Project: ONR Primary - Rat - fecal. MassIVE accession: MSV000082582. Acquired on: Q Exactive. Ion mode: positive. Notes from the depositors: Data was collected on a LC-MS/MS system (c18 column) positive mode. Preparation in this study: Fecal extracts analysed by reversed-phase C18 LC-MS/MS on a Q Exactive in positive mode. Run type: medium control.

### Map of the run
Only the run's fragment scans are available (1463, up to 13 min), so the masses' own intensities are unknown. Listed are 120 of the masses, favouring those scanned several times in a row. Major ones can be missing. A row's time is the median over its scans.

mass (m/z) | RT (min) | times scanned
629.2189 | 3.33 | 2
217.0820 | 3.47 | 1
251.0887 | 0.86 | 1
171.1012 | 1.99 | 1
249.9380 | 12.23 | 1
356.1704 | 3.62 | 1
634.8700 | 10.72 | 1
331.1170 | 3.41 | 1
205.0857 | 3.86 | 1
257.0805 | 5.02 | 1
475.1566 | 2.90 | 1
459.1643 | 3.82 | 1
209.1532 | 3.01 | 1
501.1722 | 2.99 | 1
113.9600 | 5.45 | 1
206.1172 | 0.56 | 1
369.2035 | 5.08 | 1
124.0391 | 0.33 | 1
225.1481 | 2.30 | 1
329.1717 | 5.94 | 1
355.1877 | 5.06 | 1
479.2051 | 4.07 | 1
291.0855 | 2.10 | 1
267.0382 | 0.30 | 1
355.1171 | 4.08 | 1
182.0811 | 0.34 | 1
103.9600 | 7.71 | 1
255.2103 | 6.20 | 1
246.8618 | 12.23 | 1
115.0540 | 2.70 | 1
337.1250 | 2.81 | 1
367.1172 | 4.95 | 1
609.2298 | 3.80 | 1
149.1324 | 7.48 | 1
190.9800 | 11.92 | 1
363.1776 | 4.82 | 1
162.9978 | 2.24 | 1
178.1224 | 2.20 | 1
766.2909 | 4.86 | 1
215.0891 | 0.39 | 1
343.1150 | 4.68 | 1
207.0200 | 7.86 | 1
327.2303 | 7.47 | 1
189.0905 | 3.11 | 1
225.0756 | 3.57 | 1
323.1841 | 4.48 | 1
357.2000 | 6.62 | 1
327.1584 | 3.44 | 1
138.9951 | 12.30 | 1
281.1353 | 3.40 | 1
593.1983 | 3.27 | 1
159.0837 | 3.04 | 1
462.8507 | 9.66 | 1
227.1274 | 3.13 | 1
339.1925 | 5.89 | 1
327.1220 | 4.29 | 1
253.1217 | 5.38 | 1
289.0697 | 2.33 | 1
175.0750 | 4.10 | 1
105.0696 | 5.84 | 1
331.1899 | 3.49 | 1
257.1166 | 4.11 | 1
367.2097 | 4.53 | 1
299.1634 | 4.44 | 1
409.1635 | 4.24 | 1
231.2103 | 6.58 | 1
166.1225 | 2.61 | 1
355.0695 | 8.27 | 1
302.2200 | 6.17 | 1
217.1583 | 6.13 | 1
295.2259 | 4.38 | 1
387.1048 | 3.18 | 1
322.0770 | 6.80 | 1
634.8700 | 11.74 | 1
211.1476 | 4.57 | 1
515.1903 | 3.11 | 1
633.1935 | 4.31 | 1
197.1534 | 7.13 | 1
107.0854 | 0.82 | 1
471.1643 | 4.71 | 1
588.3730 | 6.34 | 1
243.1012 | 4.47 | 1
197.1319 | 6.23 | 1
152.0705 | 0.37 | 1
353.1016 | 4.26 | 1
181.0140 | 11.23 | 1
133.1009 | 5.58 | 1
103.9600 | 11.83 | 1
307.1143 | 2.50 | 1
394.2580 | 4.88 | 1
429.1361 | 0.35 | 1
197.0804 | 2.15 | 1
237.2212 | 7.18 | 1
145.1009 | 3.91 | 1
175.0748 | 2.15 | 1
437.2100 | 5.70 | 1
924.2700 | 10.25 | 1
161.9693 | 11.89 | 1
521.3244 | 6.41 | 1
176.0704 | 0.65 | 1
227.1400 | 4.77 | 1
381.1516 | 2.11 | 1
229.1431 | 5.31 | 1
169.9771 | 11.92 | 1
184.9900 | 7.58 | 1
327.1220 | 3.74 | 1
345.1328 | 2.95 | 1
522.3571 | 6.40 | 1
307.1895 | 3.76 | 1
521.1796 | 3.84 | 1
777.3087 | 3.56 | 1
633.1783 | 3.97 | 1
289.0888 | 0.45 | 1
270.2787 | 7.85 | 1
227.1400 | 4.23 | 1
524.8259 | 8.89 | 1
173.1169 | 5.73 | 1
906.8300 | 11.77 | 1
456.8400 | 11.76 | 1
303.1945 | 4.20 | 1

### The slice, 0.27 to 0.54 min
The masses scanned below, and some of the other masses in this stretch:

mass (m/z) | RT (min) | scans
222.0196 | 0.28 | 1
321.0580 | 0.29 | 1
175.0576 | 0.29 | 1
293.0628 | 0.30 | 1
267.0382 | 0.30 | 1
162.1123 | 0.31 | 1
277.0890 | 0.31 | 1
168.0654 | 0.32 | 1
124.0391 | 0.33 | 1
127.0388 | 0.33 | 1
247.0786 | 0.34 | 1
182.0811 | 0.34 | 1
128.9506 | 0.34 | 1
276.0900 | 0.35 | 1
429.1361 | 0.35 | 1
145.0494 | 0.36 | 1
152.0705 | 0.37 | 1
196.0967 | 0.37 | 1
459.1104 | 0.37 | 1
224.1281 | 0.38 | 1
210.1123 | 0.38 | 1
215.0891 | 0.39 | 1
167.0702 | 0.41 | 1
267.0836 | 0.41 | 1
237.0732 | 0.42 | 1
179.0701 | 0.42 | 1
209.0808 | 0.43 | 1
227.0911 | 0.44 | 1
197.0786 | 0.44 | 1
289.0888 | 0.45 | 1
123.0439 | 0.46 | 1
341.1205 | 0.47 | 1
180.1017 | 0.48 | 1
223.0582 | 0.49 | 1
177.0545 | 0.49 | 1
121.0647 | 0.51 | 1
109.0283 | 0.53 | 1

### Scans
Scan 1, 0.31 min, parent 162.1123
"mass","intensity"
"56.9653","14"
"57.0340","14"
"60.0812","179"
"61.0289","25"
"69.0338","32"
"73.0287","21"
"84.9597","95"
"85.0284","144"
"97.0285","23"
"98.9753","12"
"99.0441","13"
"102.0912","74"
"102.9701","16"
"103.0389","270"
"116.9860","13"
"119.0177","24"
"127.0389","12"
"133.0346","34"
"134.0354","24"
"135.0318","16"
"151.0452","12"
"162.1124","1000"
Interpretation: The ion is C7H16NO3+. (p = 1.00).
Annotated peaks:
- 57.0340 C3H5O+
- 60.0812 C3H10N+
- 61.0289 C2H5O2+
- 69.0338 C4H5O+
- 73.0287 C3H5O2+ (C4H11NO lost)
- 85.0284 C4H5O2+
- 99.0441 C5H7O2+
- 102.0912 C5H12NO+ (C2H4O2 lost)
- 103.0389 C4H7O3+ (C3H9N lost)
- 162.1124 precursor

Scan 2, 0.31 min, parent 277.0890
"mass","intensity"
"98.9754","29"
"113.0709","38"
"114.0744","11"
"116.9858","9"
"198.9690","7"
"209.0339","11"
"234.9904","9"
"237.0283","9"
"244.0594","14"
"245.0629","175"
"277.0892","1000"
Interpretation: Likely formula C9H18O8 ([M+Na]+, ion C9H18NaO8+). This ion alone may not settle the call. (p = 0.91).
Annotated peaks:
- 245.0629 C8H14NaO7+ (CH4O lost)
- 277.0892 precursor

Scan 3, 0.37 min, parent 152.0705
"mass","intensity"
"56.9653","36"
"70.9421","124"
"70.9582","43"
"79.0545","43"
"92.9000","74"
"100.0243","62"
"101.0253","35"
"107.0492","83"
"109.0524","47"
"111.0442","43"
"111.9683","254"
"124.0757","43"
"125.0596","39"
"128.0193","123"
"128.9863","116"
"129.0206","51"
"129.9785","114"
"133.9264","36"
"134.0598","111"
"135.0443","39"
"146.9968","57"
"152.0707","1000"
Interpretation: Likely formula C8H9NO2 ([M+H]+, ion C8H10NO2+).

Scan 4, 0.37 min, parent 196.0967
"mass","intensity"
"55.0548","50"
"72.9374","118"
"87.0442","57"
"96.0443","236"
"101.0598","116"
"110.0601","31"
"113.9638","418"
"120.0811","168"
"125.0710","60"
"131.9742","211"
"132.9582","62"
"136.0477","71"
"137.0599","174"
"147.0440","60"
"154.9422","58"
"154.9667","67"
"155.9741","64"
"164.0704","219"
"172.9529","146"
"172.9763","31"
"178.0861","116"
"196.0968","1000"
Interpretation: Likely formula C10H13NO3 ([M+H]+, ion C10H14NO3+).

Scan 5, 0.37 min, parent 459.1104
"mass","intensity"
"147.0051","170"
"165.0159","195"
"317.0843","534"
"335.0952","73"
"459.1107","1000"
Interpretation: Likely formula C17H24O13 ([M+Na]+, ion C17H24NaO13+). (p = 0.99).
Annotated peaks:
- 147.0051 C6H4NaO3+
- 165.0159 C6H6NaO4+
- 317.0843 C11H18NaO9+
- 335.0952 C11H20NaO10+
- 459.1107 precursor

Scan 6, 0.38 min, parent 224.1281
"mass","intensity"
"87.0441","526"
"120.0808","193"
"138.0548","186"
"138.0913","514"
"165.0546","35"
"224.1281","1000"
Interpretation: Ion formula probably C12H18NO3+. (p = 0.68).
Annotated peaks:
- 87.0441 C4H7O2+
- 120.0808 C8H10N+
- 138.0548 C7H8NO2+ (C5H10O lost)
- 138.0913 C8H12NO+ (C4H6O2 lost)
- 165.0546 C9H9O3+ (C3H9N lost)
- 224.1281 precursor

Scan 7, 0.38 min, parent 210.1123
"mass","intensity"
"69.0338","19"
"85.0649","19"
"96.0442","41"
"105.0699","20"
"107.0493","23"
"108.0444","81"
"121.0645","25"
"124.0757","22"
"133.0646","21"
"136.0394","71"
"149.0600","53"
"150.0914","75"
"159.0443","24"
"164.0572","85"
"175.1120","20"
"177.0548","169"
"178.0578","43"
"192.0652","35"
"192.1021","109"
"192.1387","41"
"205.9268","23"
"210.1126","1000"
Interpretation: Likely formula C11H15NO3 ([M+H]+, ion C11H16NO3+). (p = 0.76).
Annotated peaks:
- 69.0338 C4H5O+
- 85.0649 C5H9O+
- 96.0442 C5H6NO+
- 105.0699 C8H9+
- 107.0493 C7H7O+
- 108.0444 C6H6NO+
- 121.0645 C8H9O+ (C3H7NO2 lost)
- 124.0757 C7H10NO+ (C4H6O2 lost)
- 133.0646 C9H9O+ (C2H7NO2 lost)
- 136.0394 C7H6NO2+ (C4H10O lost)
- 149.0600 C9H9O2+ (C2H7NO lost)
- 150.0914 C9H12NO+ (C2H4O2 lost)
- 192.1021 C11H14NO2+ (H2O lost)
- 210.1126 precursor

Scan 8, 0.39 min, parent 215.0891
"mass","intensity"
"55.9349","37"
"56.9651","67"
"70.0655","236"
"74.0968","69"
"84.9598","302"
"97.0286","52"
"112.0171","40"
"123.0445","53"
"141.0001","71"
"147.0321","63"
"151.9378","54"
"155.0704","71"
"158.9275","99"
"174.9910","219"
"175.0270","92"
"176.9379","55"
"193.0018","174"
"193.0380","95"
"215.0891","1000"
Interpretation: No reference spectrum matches. Formula: undetermined. Small ions: 70.0655 C4H8N+.

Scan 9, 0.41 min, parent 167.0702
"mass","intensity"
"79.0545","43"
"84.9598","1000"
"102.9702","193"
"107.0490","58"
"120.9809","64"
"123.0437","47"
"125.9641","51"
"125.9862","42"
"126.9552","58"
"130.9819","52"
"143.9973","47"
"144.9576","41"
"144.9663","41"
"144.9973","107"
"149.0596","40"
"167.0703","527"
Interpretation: The ion is C9H11O3+. Possibly formed in the source. Some main peaks are unassigned, so the spectrum may be mixed.

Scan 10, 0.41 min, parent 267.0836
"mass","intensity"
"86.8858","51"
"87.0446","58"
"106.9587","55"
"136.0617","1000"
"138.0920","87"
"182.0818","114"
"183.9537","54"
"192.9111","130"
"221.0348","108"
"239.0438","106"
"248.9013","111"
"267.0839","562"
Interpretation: Ion formula probably C11H16NaO6+. This ion alone may not settle the call. Some main peaks are unassigned, so the spectrum may be mixed.

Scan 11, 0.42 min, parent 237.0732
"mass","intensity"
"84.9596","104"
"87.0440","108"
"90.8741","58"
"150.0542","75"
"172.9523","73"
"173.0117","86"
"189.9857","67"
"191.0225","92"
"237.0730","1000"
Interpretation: Ion formula probably C10H14NaO5+. This ion alone may not settle the call.

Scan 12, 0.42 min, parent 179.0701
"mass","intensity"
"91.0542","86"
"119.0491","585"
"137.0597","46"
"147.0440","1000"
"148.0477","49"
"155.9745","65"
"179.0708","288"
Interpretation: [M+H]+ of C10H10O3; probably Methyl 4-hydroxycinnamate, COC(=O)C=Cc1ccc(O)cc1 or a near isomer. (p = 0.74). Likely class: Cinnamic acids and derivatives.
Possible structures for C10H10O3 [M+H]+ (probability):
- 0.32 Methyl 4-hydroxycinnamate, COC(=O)C=Cc1ccc(O)cc1
- 0.04 methyl (2E)-3-(3-hydroxyphenyl)acrylate, COC(=O)C=Cc1cccc(O)c1
- 0.64 something else
Annotated peaks:
- 91.0542 C7H7+ (C3H4O3 lost)
- 119.0491 C8H7O+ (C2H4O2 lost)
- 137.0597 C8H9O2+ (C2H2O lost)
- 147.0440 C9H7O2+ (CH4O lost)
- 179.0708 precursor

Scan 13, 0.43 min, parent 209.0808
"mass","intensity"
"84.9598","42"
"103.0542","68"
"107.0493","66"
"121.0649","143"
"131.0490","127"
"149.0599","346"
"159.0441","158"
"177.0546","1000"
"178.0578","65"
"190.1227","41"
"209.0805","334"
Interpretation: The ion is C11H13O4+. (p = 1.00).
Annotated peaks:
- 103.0542 C8H7+
- 107.0493 C7H7O+
- 121.0649 C8H9O+ (C3H4O3 lost)
- 131.0490 C9H7O+ (C2H6O3 lost)
- 149.0599 C9H9O2+ (C2H4O2 lost)
- 159.0441 C10H7O2+
- 177.0546 C10H9O3+ (CH4O lost)
- 209.0805 precursor

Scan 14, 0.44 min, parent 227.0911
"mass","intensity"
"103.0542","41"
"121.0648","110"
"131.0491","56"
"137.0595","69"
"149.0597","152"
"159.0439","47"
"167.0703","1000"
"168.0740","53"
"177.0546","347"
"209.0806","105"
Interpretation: Likely formula C11H14O5 ([M+H]+, ion C11H15O5+). (p = 0.99).
Annotated peaks:
- 103.0542 C8H7+
- 121.0648 C8H9O+
- 131.0491 C9H7O+
- 137.0595 C8H9O2+ (C3H6O3 lost)
- 149.0597 C9H9O2+ (C2H6O3 lost)
- 159.0439 C10H7O2+
- 167.0703 C9H11O3+ (C2H4O2 lost)
- 177.0546 C10H9O3+
- 209.0806 C11H13O4+ (H2O lost)

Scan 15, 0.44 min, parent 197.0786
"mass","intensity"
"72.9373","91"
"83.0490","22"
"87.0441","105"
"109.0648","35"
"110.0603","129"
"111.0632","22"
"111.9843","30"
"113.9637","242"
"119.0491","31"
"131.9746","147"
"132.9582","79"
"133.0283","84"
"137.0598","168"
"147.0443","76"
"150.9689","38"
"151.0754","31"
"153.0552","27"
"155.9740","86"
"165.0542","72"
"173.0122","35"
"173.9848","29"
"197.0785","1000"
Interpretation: Ion formula probably C8H14NaO4+. This ion alone may not settle the call.

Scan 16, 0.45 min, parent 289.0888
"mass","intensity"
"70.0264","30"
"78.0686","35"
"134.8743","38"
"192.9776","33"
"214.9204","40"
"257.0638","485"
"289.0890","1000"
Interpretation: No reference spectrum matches. Candidate ion formulas, none certain: C16H17O3S+, score 0.34. Precursor loses CH4O to 257.0638.

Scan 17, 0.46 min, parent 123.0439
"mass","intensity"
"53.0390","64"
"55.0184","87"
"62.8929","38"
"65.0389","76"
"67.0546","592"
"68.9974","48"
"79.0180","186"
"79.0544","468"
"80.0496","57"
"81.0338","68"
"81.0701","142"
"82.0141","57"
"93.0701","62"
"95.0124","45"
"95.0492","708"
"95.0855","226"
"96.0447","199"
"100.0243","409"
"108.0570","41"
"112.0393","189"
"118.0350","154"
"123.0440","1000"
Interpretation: Likely formula C7H6O2 ([M+H]+, ion C7H7O2+). (p = 0.76).
Annotated peaks:
- 53.0390 C4H5+ (C3H2O2 lost)
- 55.0184 C3H3O+ (C4H4O lost)
- 65.0389 C5H5+ (C2H2O2 lost)
- 67.0546 C5H7+ (C2O2 lost)
- 68.9974 C3HO2+ (C4H6 lost)
- 79.0180 C5H3O+ (C2H4O lost)
- 79.0544 C6H7+ (CO2 lost)
- 81.0338 C5H5O+ (C2H2O lost)
- 95.0124 C5H3O2+ (C2H4 lost)
- 95.0492 C6H7O+ (CO lost)
- 123.0440 precursor

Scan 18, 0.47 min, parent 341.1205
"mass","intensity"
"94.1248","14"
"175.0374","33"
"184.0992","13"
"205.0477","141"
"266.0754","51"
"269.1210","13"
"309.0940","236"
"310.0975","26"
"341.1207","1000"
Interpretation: Likely formula C14H22O8 ([M+Na]+, ion C14H22NaO8+). (p = 0.97).
Annotated peaks:
- 175.0374 C8H8NaO3+
- 205.0477 C9H10NaO4+
- 266.0754 C11H15NaO6+•
- 309.0940 C13H18NaO7+ (CH4O lost)
- 341.1207 precursor

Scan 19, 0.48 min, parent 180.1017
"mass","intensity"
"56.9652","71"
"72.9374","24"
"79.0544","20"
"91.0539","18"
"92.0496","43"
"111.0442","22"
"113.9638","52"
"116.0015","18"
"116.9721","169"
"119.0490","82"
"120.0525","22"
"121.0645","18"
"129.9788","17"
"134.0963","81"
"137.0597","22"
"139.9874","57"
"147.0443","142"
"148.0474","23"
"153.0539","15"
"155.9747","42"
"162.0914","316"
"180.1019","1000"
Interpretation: Likely formula C10H13NO2 ([M+H]+, ion C10H14NO2+).

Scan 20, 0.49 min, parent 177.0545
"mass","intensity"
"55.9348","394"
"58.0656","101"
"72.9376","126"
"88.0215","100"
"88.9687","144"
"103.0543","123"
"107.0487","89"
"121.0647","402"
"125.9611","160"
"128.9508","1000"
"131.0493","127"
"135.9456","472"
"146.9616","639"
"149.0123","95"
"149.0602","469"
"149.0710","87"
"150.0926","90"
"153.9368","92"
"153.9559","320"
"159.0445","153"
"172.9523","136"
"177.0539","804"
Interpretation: Ion formula probably C10H9O3+. Possibly formed in the source. Some main peaks are unassigned, so the spectrum may be mixed.

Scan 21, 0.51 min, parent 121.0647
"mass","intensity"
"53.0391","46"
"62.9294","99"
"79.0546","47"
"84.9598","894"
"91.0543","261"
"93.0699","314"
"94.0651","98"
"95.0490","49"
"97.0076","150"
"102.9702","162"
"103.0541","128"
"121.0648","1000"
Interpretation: The ion is C8H9O+.

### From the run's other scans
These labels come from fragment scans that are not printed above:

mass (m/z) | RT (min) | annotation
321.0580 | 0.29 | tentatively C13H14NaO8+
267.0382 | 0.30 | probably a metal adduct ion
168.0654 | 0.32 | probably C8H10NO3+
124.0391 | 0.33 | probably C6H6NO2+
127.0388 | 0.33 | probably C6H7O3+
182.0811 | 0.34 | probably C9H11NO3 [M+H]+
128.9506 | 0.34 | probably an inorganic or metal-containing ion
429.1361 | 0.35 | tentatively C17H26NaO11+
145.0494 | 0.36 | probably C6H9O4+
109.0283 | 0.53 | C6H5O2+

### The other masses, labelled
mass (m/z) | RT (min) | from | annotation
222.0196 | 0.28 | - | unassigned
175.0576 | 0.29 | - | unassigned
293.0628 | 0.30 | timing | probably [M+K]+ of the molecule that gives 277.0890 (C9H18O8)
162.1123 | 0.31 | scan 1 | C7H16NO3+
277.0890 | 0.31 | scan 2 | probably C9H18O8 [M+Na]+
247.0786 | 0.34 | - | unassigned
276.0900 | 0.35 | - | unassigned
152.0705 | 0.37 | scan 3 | probably C8H9NO2 [M+H]+
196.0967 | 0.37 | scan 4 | probably C10H13NO3 [M+H]+
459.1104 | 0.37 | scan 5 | probably C17H24O13 [M+Na]+
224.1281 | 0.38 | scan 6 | tentatively C12H18NO3+
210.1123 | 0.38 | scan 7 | probably C11H15NO3 [M+H]+
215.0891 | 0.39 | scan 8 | unassigned
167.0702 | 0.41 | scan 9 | probably C9H11O3+ (the spectrum may be mixed)
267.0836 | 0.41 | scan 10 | tentatively C11H16NaO6+ (the spectrum may be mixed)
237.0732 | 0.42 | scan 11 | tentatively C10H14NaO5+
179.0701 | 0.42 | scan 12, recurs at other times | likely Methyl 4-hydroxycinnamate or an isomer, C10H10O3 [M+H]+ (perhaps background, or a peak's tail)
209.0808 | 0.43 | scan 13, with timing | probably [M+H-H2O]+ of the molecule that gives 227.0911 (C11H14O5)
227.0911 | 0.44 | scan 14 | probably C11H14O5 [M+H]+
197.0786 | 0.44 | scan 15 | tentatively C8H14NaO4+
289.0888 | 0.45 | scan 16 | unassigned
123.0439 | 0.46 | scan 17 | probably C7H6O2 [M+H]+
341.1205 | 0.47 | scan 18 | probably C14H22O8 [M+Na]+
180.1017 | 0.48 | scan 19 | probably C10H13NO2 [M+H]+
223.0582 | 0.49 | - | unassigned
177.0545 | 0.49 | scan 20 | tentatively C10H9O3+ (the spectrum may be mixed)
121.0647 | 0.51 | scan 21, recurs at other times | probably C8H9O+ (perhaps background, or a peak's tail)

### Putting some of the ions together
- At 0.31 min, 2 masses probably come from one molecule, C9H18O8: 277.0890 [M+Na]+ and 293.0628 [M+K]+.
- At 0.44 min, 2 masses probably come from one molecule, C11H14O5: 227.0911 [M+H]+ and 209.0808 [M+H-H2O]+.